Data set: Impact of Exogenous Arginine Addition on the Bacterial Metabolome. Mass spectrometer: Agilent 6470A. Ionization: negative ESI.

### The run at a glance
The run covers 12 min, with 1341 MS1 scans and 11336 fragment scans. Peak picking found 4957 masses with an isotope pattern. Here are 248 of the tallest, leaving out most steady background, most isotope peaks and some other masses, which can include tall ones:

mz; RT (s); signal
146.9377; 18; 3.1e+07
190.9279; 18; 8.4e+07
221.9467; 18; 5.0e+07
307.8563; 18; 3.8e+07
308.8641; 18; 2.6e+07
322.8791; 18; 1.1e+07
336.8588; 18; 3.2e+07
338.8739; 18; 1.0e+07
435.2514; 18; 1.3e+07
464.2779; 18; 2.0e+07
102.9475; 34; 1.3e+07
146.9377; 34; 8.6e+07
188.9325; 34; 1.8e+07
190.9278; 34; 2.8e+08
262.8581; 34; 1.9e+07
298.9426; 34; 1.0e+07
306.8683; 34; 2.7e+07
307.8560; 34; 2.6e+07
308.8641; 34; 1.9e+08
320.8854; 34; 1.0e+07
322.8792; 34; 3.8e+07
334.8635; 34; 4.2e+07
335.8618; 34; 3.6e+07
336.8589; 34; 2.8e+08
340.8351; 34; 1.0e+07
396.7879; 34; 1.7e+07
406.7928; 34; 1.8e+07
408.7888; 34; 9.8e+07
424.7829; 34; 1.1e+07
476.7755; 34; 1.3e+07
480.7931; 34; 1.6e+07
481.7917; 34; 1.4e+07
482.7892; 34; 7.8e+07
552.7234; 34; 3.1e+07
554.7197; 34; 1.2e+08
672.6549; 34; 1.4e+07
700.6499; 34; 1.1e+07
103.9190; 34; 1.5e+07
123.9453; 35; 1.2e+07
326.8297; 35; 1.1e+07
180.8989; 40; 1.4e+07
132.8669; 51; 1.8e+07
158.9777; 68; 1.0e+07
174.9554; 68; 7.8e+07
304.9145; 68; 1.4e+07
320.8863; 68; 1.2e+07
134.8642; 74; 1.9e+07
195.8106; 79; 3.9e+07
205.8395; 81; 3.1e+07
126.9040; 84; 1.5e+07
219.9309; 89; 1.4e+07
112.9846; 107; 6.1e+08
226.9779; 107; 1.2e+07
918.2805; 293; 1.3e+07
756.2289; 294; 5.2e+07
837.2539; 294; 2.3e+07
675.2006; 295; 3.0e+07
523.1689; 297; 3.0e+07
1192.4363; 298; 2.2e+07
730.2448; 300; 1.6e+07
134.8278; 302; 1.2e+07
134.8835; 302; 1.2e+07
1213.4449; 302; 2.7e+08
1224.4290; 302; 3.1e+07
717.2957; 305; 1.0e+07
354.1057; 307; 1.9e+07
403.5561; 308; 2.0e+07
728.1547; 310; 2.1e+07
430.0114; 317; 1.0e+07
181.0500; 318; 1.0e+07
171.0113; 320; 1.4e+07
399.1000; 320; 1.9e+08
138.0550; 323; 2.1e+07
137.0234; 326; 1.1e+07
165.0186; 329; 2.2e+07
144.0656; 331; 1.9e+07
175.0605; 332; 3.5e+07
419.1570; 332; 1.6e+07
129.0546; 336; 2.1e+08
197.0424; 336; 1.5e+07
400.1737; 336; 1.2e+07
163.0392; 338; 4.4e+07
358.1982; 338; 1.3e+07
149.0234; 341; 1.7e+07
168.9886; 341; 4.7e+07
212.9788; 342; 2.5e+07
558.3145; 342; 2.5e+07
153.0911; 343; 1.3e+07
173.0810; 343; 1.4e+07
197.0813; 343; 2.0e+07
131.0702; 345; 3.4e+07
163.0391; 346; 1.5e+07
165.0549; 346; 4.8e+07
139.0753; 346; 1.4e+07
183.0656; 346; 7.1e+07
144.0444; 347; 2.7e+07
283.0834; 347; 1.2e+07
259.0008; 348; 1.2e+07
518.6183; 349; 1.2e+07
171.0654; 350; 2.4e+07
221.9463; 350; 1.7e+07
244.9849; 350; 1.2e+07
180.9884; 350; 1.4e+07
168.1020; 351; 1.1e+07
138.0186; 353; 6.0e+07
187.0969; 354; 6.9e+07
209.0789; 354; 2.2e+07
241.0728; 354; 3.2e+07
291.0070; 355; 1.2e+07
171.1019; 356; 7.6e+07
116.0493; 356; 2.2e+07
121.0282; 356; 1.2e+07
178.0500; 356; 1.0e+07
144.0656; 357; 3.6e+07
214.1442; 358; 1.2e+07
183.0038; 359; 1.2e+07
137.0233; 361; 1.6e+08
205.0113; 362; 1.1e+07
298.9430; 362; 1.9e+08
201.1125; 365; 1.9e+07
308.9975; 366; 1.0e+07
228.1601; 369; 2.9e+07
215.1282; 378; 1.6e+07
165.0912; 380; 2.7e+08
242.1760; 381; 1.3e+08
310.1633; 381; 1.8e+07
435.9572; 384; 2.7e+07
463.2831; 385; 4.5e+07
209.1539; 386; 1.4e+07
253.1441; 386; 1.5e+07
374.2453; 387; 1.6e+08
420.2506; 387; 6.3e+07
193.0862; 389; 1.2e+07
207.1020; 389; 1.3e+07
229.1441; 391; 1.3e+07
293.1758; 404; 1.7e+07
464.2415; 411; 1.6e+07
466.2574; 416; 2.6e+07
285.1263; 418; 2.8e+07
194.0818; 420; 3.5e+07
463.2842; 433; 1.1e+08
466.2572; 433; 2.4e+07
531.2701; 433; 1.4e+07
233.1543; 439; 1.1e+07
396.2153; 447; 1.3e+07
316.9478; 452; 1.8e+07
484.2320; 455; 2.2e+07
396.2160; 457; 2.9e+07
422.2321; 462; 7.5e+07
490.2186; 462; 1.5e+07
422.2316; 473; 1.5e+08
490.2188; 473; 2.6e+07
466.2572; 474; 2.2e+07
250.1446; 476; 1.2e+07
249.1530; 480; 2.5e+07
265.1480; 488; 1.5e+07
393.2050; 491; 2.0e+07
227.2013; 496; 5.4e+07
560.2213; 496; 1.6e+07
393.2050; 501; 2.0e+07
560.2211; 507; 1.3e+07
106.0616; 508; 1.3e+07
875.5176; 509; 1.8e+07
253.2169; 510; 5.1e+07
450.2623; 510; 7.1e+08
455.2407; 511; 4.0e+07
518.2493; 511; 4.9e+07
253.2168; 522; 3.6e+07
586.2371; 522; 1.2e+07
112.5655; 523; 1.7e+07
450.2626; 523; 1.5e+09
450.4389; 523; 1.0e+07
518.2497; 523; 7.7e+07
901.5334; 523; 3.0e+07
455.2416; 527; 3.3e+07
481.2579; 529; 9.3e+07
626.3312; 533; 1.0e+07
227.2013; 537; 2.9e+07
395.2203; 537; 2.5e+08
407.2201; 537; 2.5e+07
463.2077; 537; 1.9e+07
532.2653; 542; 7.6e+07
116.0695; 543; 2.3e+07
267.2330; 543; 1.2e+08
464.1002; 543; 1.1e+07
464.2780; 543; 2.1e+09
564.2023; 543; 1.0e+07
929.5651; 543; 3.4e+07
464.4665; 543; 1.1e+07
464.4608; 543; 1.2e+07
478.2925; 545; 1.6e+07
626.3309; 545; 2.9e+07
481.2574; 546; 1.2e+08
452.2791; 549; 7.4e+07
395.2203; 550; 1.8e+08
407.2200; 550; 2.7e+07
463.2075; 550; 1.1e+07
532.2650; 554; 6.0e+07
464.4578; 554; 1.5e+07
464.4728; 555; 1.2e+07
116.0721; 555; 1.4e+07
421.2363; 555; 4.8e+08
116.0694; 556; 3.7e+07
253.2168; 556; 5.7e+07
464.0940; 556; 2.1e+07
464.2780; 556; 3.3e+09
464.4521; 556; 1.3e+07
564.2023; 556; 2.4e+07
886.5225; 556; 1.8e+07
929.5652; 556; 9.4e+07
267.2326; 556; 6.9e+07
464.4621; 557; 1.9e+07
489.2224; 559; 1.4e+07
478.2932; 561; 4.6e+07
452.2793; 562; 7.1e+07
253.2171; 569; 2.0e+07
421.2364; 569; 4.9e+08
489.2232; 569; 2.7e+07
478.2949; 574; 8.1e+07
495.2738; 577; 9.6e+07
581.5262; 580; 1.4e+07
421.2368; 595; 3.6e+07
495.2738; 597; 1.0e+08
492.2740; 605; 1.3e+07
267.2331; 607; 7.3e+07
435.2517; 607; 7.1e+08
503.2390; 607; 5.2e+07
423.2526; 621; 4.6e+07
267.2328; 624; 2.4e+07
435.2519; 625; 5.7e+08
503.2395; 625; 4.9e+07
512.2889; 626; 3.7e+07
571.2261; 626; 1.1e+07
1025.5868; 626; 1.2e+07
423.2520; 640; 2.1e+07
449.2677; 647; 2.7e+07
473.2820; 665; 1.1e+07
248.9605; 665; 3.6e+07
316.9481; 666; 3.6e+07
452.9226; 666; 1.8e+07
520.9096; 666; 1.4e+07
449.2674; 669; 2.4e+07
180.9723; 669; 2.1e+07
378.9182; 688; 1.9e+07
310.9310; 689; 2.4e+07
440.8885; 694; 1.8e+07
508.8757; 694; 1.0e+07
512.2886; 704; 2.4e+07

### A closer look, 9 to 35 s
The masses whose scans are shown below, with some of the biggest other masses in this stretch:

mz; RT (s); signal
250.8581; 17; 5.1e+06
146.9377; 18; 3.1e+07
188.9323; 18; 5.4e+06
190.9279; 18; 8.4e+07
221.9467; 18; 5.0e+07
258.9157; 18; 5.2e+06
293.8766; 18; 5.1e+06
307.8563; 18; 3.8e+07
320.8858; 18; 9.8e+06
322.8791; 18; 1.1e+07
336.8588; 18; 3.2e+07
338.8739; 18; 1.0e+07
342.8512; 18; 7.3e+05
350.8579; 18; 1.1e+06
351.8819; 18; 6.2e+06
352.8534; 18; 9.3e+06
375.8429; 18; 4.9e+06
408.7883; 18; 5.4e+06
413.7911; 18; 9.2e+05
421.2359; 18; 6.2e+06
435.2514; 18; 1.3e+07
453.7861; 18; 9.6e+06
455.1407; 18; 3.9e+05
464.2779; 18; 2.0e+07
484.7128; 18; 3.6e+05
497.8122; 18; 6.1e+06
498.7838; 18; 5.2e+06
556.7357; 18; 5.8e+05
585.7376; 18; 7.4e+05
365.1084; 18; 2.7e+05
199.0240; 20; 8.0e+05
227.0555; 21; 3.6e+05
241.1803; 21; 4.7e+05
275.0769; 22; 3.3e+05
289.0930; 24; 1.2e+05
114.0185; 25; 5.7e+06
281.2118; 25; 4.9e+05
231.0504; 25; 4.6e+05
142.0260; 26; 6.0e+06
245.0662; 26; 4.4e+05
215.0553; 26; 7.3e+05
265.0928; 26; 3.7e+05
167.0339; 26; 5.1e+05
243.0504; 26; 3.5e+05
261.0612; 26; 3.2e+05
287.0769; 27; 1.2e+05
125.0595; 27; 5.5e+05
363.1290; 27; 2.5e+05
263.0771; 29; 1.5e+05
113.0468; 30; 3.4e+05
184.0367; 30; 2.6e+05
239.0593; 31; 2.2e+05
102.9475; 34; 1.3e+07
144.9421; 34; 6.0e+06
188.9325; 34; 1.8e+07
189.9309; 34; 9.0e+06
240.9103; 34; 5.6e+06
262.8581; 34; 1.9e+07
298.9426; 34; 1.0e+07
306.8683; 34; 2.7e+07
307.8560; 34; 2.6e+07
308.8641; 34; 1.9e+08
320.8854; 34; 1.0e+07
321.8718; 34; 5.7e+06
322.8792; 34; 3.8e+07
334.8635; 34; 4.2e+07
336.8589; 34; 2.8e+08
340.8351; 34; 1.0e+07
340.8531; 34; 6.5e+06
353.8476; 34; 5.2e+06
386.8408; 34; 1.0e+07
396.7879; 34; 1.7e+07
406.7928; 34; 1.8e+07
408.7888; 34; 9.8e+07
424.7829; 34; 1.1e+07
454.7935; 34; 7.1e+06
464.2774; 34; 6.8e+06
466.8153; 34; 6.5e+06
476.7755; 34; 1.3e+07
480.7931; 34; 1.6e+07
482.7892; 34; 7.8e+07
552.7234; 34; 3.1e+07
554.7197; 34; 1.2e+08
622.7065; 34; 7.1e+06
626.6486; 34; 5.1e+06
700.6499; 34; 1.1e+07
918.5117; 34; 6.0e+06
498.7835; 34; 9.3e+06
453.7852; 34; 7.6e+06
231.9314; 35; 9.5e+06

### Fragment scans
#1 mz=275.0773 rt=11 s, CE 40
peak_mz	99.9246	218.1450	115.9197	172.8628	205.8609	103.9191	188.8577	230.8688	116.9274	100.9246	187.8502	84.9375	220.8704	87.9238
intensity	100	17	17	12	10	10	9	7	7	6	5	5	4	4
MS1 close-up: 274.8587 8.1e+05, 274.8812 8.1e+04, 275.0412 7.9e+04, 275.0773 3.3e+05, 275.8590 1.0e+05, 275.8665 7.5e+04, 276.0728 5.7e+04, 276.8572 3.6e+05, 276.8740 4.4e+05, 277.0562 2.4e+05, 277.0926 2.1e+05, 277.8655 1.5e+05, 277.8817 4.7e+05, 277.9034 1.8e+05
Probably not a sample metabolite as such: iron adduct ion, FeC11H23O2S-. (p = 0.59) The spectrum may be mixed.

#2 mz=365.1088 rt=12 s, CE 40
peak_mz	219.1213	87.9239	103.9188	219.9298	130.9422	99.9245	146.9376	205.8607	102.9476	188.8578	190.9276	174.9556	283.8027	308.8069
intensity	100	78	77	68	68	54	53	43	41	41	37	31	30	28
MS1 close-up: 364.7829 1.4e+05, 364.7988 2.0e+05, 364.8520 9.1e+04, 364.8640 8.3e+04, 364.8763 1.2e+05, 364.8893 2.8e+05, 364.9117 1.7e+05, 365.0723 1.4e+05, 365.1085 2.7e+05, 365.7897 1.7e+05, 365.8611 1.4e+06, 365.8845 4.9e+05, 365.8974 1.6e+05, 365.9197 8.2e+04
Probably not a sample metabolite as such: iron adduct ion, FeC9H26N4O6Na-. (p = 0.53) The spectrum may be mixed.

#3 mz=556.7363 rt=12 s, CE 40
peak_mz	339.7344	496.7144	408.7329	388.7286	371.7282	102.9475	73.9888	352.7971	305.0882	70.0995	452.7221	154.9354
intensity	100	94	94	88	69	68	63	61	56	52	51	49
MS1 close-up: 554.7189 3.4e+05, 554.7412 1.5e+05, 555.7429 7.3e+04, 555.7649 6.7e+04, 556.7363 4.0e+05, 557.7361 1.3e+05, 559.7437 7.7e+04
Likely inorganic or metal-containing ion. (p = 0.65)

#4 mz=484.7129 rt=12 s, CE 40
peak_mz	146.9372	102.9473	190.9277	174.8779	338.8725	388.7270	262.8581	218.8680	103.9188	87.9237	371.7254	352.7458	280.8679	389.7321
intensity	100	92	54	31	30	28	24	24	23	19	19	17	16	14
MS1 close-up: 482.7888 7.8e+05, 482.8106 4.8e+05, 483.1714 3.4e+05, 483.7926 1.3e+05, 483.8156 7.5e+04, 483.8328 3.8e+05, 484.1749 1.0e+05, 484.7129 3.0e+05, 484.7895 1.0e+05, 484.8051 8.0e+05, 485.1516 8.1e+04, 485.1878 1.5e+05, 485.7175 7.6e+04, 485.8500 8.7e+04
Likely inorganic or metal-containing ion. (p = 0.65) The spectrum may be mixed.

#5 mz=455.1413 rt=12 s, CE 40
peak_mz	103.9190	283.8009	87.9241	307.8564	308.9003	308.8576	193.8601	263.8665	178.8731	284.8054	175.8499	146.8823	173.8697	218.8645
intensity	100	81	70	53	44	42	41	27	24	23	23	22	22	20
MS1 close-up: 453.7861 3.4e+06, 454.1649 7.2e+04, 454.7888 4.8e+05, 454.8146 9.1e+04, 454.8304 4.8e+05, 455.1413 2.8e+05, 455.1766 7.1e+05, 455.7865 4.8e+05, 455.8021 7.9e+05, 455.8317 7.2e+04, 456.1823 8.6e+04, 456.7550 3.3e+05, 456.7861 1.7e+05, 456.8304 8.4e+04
Probably not a sample metabolite as such: iron adduct ion, Fe2C16H39O7-. (p = 0.52) The spectrum may be mixed.

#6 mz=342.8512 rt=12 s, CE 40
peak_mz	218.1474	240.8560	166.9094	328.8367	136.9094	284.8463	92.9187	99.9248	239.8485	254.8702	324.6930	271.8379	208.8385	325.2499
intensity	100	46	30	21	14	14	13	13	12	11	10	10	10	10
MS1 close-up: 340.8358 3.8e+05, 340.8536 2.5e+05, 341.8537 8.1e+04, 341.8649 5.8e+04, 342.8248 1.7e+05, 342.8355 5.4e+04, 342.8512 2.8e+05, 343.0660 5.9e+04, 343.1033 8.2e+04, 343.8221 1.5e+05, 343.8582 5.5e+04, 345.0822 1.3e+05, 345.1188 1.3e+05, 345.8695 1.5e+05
Likely inorganic or metal-containing ion. (p = 0.65) The spectrum may be mixed.

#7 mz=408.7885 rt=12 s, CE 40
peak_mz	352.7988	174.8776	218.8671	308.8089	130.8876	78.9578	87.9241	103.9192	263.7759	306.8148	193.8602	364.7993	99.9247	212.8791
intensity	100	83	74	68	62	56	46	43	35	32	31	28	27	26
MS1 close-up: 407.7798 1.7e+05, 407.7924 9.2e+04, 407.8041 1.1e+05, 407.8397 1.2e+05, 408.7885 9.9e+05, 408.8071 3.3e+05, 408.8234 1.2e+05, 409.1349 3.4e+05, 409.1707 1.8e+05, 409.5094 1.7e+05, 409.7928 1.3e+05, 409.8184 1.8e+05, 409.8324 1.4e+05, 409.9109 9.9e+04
Likely inorganic or metal-containing ion. (p = 0.80) The spectrum may be mixed.

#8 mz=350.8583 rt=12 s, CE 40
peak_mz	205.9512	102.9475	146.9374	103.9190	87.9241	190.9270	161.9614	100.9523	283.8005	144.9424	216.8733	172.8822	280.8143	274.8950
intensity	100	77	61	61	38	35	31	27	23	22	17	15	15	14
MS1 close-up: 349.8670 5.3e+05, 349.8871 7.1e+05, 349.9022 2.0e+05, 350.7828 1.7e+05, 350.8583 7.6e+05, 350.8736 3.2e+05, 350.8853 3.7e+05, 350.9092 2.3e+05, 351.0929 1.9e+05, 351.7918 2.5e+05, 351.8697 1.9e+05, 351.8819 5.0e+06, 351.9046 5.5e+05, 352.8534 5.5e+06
Likely inorganic or metal-containing ion. (p = 0.80) The spectrum may be mixed.

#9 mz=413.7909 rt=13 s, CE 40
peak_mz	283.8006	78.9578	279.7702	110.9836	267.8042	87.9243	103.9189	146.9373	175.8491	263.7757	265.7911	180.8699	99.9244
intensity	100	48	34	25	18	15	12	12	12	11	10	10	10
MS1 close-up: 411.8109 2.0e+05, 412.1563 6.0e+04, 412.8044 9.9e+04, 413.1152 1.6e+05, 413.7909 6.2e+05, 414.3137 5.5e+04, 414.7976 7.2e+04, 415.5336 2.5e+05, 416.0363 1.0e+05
Likely inorganic or metal-containing ion. (p = 0.80)

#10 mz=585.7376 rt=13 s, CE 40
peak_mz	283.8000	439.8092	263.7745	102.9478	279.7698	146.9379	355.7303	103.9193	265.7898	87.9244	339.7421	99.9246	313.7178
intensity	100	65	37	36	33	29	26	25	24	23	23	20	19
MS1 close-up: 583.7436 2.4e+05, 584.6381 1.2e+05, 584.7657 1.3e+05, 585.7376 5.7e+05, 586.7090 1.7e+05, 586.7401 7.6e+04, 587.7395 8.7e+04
Likely inorganic or metal-containing ion. (p = 0.80)

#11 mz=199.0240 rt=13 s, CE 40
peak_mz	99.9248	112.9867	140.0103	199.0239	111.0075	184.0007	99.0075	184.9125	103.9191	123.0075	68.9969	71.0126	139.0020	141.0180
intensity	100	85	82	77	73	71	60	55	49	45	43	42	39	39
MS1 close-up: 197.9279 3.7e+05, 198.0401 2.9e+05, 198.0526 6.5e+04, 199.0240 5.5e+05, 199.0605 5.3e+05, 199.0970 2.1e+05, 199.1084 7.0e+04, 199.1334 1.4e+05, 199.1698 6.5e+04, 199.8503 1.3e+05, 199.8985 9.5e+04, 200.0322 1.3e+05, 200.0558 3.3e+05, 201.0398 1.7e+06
Ion formula C8H7O6-; adduct and structure open. (p = 0.98) The spectrum may be mixed.
Peak assignments:
  199.0239 C8H7O6- (precursor)
  141.0180 C6H5O4- loss of C2H2O2
  112.9867 C4HO4- loss of C4H6O2
  111.0075 C5H3O3- loss of C3H4O3
  99.0075 C4H3O3-
  71.0126 C3H3O2-
  68.9969 C3HO2-

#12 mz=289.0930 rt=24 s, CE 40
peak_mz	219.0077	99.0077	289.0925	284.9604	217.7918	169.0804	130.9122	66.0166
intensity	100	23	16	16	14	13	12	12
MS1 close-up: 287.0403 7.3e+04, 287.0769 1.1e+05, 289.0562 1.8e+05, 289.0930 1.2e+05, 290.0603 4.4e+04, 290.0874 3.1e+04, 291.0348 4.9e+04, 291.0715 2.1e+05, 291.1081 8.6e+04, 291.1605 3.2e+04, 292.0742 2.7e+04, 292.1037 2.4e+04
Best ion formula, uncertain: C12H17O8-. Another ion of the same compound would help confirm this. Some main peaks are unassigned, so the spectrum may be mixed. The spectrum may be mixed.

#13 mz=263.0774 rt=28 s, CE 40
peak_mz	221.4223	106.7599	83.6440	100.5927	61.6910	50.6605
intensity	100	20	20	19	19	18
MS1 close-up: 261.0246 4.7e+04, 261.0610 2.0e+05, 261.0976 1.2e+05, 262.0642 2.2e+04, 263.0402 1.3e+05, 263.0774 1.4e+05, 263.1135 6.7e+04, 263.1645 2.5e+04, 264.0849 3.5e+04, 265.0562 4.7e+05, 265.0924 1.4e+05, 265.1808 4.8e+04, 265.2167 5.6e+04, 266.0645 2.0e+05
Best ion formula, uncertain: C10H15O8-. Another ion of the same compound would help confirm this. Some main peaks are unassigned, so the spectrum may be mixed. The spectrum may be mixed.

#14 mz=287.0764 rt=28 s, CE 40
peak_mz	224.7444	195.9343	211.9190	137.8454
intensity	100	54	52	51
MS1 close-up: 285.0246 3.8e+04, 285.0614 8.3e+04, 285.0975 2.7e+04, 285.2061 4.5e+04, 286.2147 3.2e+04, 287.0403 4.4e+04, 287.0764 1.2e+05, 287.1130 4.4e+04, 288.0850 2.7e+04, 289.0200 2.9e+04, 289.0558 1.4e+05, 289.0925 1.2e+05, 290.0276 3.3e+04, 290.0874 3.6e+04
Best ion formula, uncertain: C12H15O8-. Another ion of the same compound would help confirm this. Some main peaks are unassigned, so the spectrum may be mixed.

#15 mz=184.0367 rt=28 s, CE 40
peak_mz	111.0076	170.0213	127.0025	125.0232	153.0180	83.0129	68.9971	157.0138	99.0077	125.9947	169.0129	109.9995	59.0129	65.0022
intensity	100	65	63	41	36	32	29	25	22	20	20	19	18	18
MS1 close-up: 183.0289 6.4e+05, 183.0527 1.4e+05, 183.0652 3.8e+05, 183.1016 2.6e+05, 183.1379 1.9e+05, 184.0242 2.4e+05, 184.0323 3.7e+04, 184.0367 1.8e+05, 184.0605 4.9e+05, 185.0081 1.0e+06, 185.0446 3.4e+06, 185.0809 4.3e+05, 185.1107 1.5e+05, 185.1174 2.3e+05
Candidate ion formulas, none certain: C6H6N3O4- 0.49. The spectrum may be mixed.

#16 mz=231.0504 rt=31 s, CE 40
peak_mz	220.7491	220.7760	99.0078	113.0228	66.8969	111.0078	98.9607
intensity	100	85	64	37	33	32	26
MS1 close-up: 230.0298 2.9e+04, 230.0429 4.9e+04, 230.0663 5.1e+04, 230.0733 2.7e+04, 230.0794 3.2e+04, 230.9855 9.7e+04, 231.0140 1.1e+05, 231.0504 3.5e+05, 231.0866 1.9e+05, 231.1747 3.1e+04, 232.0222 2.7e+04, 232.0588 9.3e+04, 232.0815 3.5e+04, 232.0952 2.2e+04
Likely inorganic or metal-containing ion. (p = 0.65) The spectrum may be mixed.

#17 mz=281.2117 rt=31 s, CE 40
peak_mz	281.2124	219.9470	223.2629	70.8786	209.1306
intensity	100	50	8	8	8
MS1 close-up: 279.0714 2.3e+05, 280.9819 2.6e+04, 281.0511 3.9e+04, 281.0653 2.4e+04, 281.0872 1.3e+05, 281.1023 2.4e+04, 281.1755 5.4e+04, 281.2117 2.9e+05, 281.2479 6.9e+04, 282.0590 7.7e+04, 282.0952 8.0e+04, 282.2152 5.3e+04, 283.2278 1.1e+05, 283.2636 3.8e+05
Best ion formula, uncertain: C17H29O3-. This scan alone may not settle the call. The spectrum may be mixed.

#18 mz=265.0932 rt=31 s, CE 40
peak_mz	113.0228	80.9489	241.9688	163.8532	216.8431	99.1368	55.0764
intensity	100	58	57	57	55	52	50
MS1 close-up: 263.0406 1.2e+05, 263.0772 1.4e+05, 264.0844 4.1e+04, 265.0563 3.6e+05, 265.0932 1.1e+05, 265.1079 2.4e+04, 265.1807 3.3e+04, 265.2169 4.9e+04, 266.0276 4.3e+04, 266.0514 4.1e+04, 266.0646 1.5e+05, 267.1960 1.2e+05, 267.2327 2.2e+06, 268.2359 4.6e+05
Best ion formula, uncertain: C10H17O8-. This scan alone may not settle the call. The spectrum may be mixed.

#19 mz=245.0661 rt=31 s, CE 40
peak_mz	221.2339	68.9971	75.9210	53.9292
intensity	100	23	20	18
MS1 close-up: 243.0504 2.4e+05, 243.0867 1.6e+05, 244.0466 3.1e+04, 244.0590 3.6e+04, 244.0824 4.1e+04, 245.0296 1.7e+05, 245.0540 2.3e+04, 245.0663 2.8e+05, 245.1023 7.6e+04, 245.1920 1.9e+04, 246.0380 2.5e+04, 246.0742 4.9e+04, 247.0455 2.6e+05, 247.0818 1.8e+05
Best ion formula, uncertain: C10H13O7-. Another ion of the same compound would help confirm this. Some main peaks are unassigned, so the spectrum may be mixed. The spectrum may be mixed.

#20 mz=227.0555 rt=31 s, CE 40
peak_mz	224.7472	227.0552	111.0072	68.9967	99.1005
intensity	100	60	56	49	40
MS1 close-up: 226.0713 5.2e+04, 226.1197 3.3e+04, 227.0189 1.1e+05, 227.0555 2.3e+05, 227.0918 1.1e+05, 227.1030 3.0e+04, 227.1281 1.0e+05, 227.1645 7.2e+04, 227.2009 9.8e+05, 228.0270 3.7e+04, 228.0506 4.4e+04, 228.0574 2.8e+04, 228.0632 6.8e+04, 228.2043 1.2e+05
Best ion formula, uncertain: C10H11O6-. This scan alone may not settle the call. The spectrum may be mixed.

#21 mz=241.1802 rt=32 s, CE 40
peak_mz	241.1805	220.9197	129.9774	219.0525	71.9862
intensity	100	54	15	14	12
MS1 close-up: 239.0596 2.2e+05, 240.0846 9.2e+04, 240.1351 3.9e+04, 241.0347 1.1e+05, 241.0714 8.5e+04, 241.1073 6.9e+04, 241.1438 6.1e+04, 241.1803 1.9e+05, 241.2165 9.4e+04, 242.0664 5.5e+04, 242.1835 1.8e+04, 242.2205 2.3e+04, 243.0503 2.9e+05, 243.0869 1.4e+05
Best ion formula, uncertain: C14H25O3-. This scan alone may not settle the call. The spectrum may be mixed.

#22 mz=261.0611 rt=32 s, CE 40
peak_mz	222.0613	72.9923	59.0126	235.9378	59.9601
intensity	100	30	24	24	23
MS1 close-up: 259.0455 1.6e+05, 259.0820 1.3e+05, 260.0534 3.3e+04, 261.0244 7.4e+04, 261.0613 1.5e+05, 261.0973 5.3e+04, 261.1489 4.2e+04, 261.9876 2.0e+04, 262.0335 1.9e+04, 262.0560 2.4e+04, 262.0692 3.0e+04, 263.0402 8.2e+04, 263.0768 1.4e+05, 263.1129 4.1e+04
Ion formula C10H13O8-; adduct and structure open. Another ion of the same compound would help confirm this. Some main peaks are unassigned, so the spectrum may be mixed. The spectrum may be mixed.

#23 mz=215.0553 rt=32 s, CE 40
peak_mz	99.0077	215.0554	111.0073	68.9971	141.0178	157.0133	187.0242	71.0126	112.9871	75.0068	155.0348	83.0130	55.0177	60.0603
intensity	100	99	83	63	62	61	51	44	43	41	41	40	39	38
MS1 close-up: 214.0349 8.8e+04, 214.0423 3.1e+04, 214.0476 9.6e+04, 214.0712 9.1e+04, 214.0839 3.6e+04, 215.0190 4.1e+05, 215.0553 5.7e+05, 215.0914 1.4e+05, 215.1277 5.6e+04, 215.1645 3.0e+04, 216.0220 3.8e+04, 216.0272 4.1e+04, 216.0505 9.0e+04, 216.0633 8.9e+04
Best ion formula, uncertain: C9H11O6-. (p = 0.68) The spectrum may be mixed.
Peak assignments:
  215.0554 C9H11O6- (precursor)
  187.0242 C7H7O6- loss of C2H4
  157.0133 C6H5O5- loss of C3H6O
  155.0348 C7H7O4- loss of C2H4O2
  141.0178 C6H5O4- loss of C3H6O2
  112.9871 C4HO4-
  111.0073 C5H3O3-
  99.0077 C4H3O3-
  83.0130 C4H3O2-
  75.0068 C2H3O3-
  71.0126 C3H3O2-
  68.9971 C3HO2-
  55.0177 C3H3O-

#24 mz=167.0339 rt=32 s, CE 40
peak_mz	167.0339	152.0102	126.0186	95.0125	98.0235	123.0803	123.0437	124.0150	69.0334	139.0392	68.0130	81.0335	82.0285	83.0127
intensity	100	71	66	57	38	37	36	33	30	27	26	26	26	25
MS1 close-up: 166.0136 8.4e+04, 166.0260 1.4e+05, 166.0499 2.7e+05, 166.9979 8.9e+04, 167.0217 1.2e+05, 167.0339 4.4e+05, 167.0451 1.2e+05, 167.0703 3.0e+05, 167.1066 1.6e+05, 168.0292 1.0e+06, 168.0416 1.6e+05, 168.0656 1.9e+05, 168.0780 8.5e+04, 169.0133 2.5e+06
Best ion formula, uncertain: C8H7O4-. (p = 0.84) The spectrum may be mixed.
Peak assignments:
  167.0339 C8H7O4- (precursor)
  139.0392 C7H7O3- loss of CO
  123.0437 C7H7O2- loss of CO2
  95.0125 C5H3O2- loss of C3H4O2
  83.0127 C4H3O2- loss of C4H4O2
  81.0335 C5H5O- loss of C3H2O3
  69.0334 C4H5O- loss of C4H2O3

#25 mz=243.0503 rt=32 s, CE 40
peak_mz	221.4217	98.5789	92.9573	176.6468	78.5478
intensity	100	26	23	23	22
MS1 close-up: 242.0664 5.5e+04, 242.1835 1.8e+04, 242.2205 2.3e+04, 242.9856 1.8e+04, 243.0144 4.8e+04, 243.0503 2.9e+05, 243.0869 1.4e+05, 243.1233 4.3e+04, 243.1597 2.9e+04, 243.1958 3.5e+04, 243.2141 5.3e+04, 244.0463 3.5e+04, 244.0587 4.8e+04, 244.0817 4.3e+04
Ion formula C10H11O7-; adduct and structure open. This scan alone may not settle the call. Some main peaks are unassigned, so the spectrum may be mixed. The spectrum may be mixed.

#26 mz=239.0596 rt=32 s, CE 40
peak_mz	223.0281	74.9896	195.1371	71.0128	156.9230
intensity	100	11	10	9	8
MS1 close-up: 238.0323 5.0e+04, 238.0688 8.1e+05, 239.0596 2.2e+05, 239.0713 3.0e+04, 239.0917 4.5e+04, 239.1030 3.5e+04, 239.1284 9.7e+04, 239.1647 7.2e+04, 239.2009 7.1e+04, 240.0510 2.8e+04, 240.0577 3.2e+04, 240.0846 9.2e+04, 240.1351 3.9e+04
Candidate ion formulas, none certain: C8H15O6S- 0.71. If right, neutral C8H16O6S, [M-H]-. Assuming C8H15O6S-: fragments: 223.0281 C7H11O6S-, 74.9896 C2H3OS-, 71.0128 C3H3O2-. The spectrum may be mixed.

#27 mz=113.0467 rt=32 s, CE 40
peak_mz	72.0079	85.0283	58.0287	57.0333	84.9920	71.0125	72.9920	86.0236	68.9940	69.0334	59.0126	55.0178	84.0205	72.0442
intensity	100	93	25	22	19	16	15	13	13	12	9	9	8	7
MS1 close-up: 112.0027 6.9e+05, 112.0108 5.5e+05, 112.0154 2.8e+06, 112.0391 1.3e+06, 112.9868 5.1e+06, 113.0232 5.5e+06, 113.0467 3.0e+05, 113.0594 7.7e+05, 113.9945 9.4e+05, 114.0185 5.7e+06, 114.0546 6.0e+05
Best ion formula, uncertain: C3H5N4O-. (p = 0.61) The spectrum may be mixed.
Peak assignments:
  58.0287 C2H4NO- loss of CHN3

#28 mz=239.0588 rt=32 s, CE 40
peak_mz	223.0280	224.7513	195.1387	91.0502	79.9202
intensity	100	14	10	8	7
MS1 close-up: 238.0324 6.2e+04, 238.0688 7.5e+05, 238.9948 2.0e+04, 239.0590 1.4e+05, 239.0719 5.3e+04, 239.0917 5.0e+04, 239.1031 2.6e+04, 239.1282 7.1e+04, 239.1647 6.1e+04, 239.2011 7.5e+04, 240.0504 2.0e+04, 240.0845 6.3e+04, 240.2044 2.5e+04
Candidate ion formulas, none certain: C11H12ClN2O2- 0.86. If right, neutral C11H13ClN2O2, [M-H]-. Assuming C11H12ClN2O2-: peaks explained: 223.0280 C10H8ClN2O2-, 91.0502 C2H7N2O2-. The spectrum may be mixed.

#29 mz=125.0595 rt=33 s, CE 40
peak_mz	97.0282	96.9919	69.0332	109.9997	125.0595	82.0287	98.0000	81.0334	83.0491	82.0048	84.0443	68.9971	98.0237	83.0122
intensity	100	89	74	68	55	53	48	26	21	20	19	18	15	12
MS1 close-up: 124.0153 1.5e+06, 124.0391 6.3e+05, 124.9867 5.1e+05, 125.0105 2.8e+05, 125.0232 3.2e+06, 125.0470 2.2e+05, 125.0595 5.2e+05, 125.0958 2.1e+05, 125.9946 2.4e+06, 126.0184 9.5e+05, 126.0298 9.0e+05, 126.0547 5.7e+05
Best ion formula, uncertain: C7H9O2-. Another ion of the same compound would help confirm this. The spectrum may be mixed.

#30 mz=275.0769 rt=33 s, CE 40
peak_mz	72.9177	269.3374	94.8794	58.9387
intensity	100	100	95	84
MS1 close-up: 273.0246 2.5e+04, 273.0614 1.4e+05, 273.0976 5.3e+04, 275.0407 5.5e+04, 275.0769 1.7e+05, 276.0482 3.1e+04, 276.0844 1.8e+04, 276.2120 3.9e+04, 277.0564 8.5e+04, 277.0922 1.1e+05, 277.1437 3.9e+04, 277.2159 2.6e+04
Ion formula C11H15O8-; adduct and structure open. This scan alone may not settle the call. Some main peaks are unassigned, so the spectrum may be mixed.

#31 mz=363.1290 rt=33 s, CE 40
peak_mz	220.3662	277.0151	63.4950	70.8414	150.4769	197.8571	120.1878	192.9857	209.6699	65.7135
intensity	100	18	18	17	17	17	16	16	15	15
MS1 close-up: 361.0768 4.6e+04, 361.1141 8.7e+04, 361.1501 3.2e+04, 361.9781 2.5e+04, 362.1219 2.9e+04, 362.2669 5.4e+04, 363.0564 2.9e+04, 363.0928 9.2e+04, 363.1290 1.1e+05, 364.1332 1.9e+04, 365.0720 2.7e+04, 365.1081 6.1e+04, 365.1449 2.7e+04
Best ion formula, uncertain: C15H23O10-. This scan alone may not settle the call. Some main peaks are unassigned, so the spectrum may be mixed. The spectrum may be mixed.

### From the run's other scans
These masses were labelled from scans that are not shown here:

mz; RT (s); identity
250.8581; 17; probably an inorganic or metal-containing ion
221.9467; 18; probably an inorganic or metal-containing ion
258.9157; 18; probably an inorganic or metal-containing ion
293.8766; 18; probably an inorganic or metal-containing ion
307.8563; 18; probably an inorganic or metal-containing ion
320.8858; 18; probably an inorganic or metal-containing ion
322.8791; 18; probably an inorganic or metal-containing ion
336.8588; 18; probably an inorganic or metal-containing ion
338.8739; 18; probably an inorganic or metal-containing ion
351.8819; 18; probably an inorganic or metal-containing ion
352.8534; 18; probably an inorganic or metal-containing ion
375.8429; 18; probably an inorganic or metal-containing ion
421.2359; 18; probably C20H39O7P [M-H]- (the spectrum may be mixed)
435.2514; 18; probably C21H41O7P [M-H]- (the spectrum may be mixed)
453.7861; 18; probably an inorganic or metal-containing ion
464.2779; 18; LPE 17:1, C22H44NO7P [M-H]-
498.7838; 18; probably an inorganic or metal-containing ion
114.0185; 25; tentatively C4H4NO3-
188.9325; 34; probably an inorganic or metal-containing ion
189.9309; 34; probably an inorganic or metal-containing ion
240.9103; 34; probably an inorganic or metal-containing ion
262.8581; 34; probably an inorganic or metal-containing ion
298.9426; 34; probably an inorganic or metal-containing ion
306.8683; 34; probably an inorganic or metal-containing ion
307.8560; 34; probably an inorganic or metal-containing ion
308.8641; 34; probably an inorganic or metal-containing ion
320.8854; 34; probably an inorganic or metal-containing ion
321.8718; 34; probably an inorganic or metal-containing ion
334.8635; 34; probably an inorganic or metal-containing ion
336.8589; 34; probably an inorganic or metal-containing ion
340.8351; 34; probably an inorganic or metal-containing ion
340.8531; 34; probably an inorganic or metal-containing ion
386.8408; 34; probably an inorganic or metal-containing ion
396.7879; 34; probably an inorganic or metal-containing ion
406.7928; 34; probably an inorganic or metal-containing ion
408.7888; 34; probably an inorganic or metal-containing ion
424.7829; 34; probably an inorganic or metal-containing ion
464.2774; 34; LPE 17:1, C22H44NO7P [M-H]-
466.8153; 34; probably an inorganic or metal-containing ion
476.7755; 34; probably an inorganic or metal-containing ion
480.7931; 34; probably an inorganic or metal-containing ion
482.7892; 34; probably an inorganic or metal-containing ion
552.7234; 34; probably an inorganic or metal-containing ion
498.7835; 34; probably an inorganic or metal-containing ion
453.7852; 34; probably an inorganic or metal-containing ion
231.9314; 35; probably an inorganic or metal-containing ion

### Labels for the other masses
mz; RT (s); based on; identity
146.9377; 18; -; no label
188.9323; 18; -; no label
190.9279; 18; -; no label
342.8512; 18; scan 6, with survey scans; probably an isotope peak of 340.8535
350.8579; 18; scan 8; probably an inorganic or metal-containing ion
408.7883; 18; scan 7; probably an inorganic or metal-containing ion
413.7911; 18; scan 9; probably an inorganic or metal-containing ion
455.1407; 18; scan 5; probably an iron adduct ion
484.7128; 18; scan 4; probably an inorganic or metal-containing ion
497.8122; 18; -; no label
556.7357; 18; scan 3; probably an inorganic or metal-containing ion
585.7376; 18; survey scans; probably an isotope peak of 583.7421
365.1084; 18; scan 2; probably an iron adduct ion
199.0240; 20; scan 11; C8H7O6- (the spectrum may be mixed)
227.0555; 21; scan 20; tentatively C10H11O6- (the spectrum may be mixed)
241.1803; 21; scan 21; tentatively C14H25O3- (the spectrum may be mixed)
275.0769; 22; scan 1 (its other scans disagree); probably an iron adduct ion
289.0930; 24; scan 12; tentatively C12H17O8- (the spectrum may be mixed)
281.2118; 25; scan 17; tentatively C17H29O3- (the spectrum may be mixed)
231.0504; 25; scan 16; probably an inorganic or metal-containing ion
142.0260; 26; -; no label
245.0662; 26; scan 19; tentatively C10H13O7- (the spectrum may be mixed)
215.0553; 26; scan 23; tentatively C9H11O6- (the spectrum may be mixed)
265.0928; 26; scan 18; tentatively C10H17O8- (the spectrum may be mixed)
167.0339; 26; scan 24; tentatively C8H7O4- (the spectrum may be mixed)
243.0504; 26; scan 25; probably C10H11O7- (the spectrum may be mixed)
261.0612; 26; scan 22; probably C10H13O8- (the spectrum may be mixed)
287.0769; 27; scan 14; tentatively C12H15O8- (the spectrum may be mixed)
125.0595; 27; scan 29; tentatively C7H9O2- (the spectrum may be mixed)
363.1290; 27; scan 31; tentatively C15H23O10- (the spectrum may be mixed)
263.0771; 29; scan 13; tentatively C10H15O8- (the spectrum may be mixed)
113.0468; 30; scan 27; tentatively C3H5N4O- (the spectrum may be mixed)
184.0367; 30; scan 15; no label
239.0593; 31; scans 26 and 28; no label
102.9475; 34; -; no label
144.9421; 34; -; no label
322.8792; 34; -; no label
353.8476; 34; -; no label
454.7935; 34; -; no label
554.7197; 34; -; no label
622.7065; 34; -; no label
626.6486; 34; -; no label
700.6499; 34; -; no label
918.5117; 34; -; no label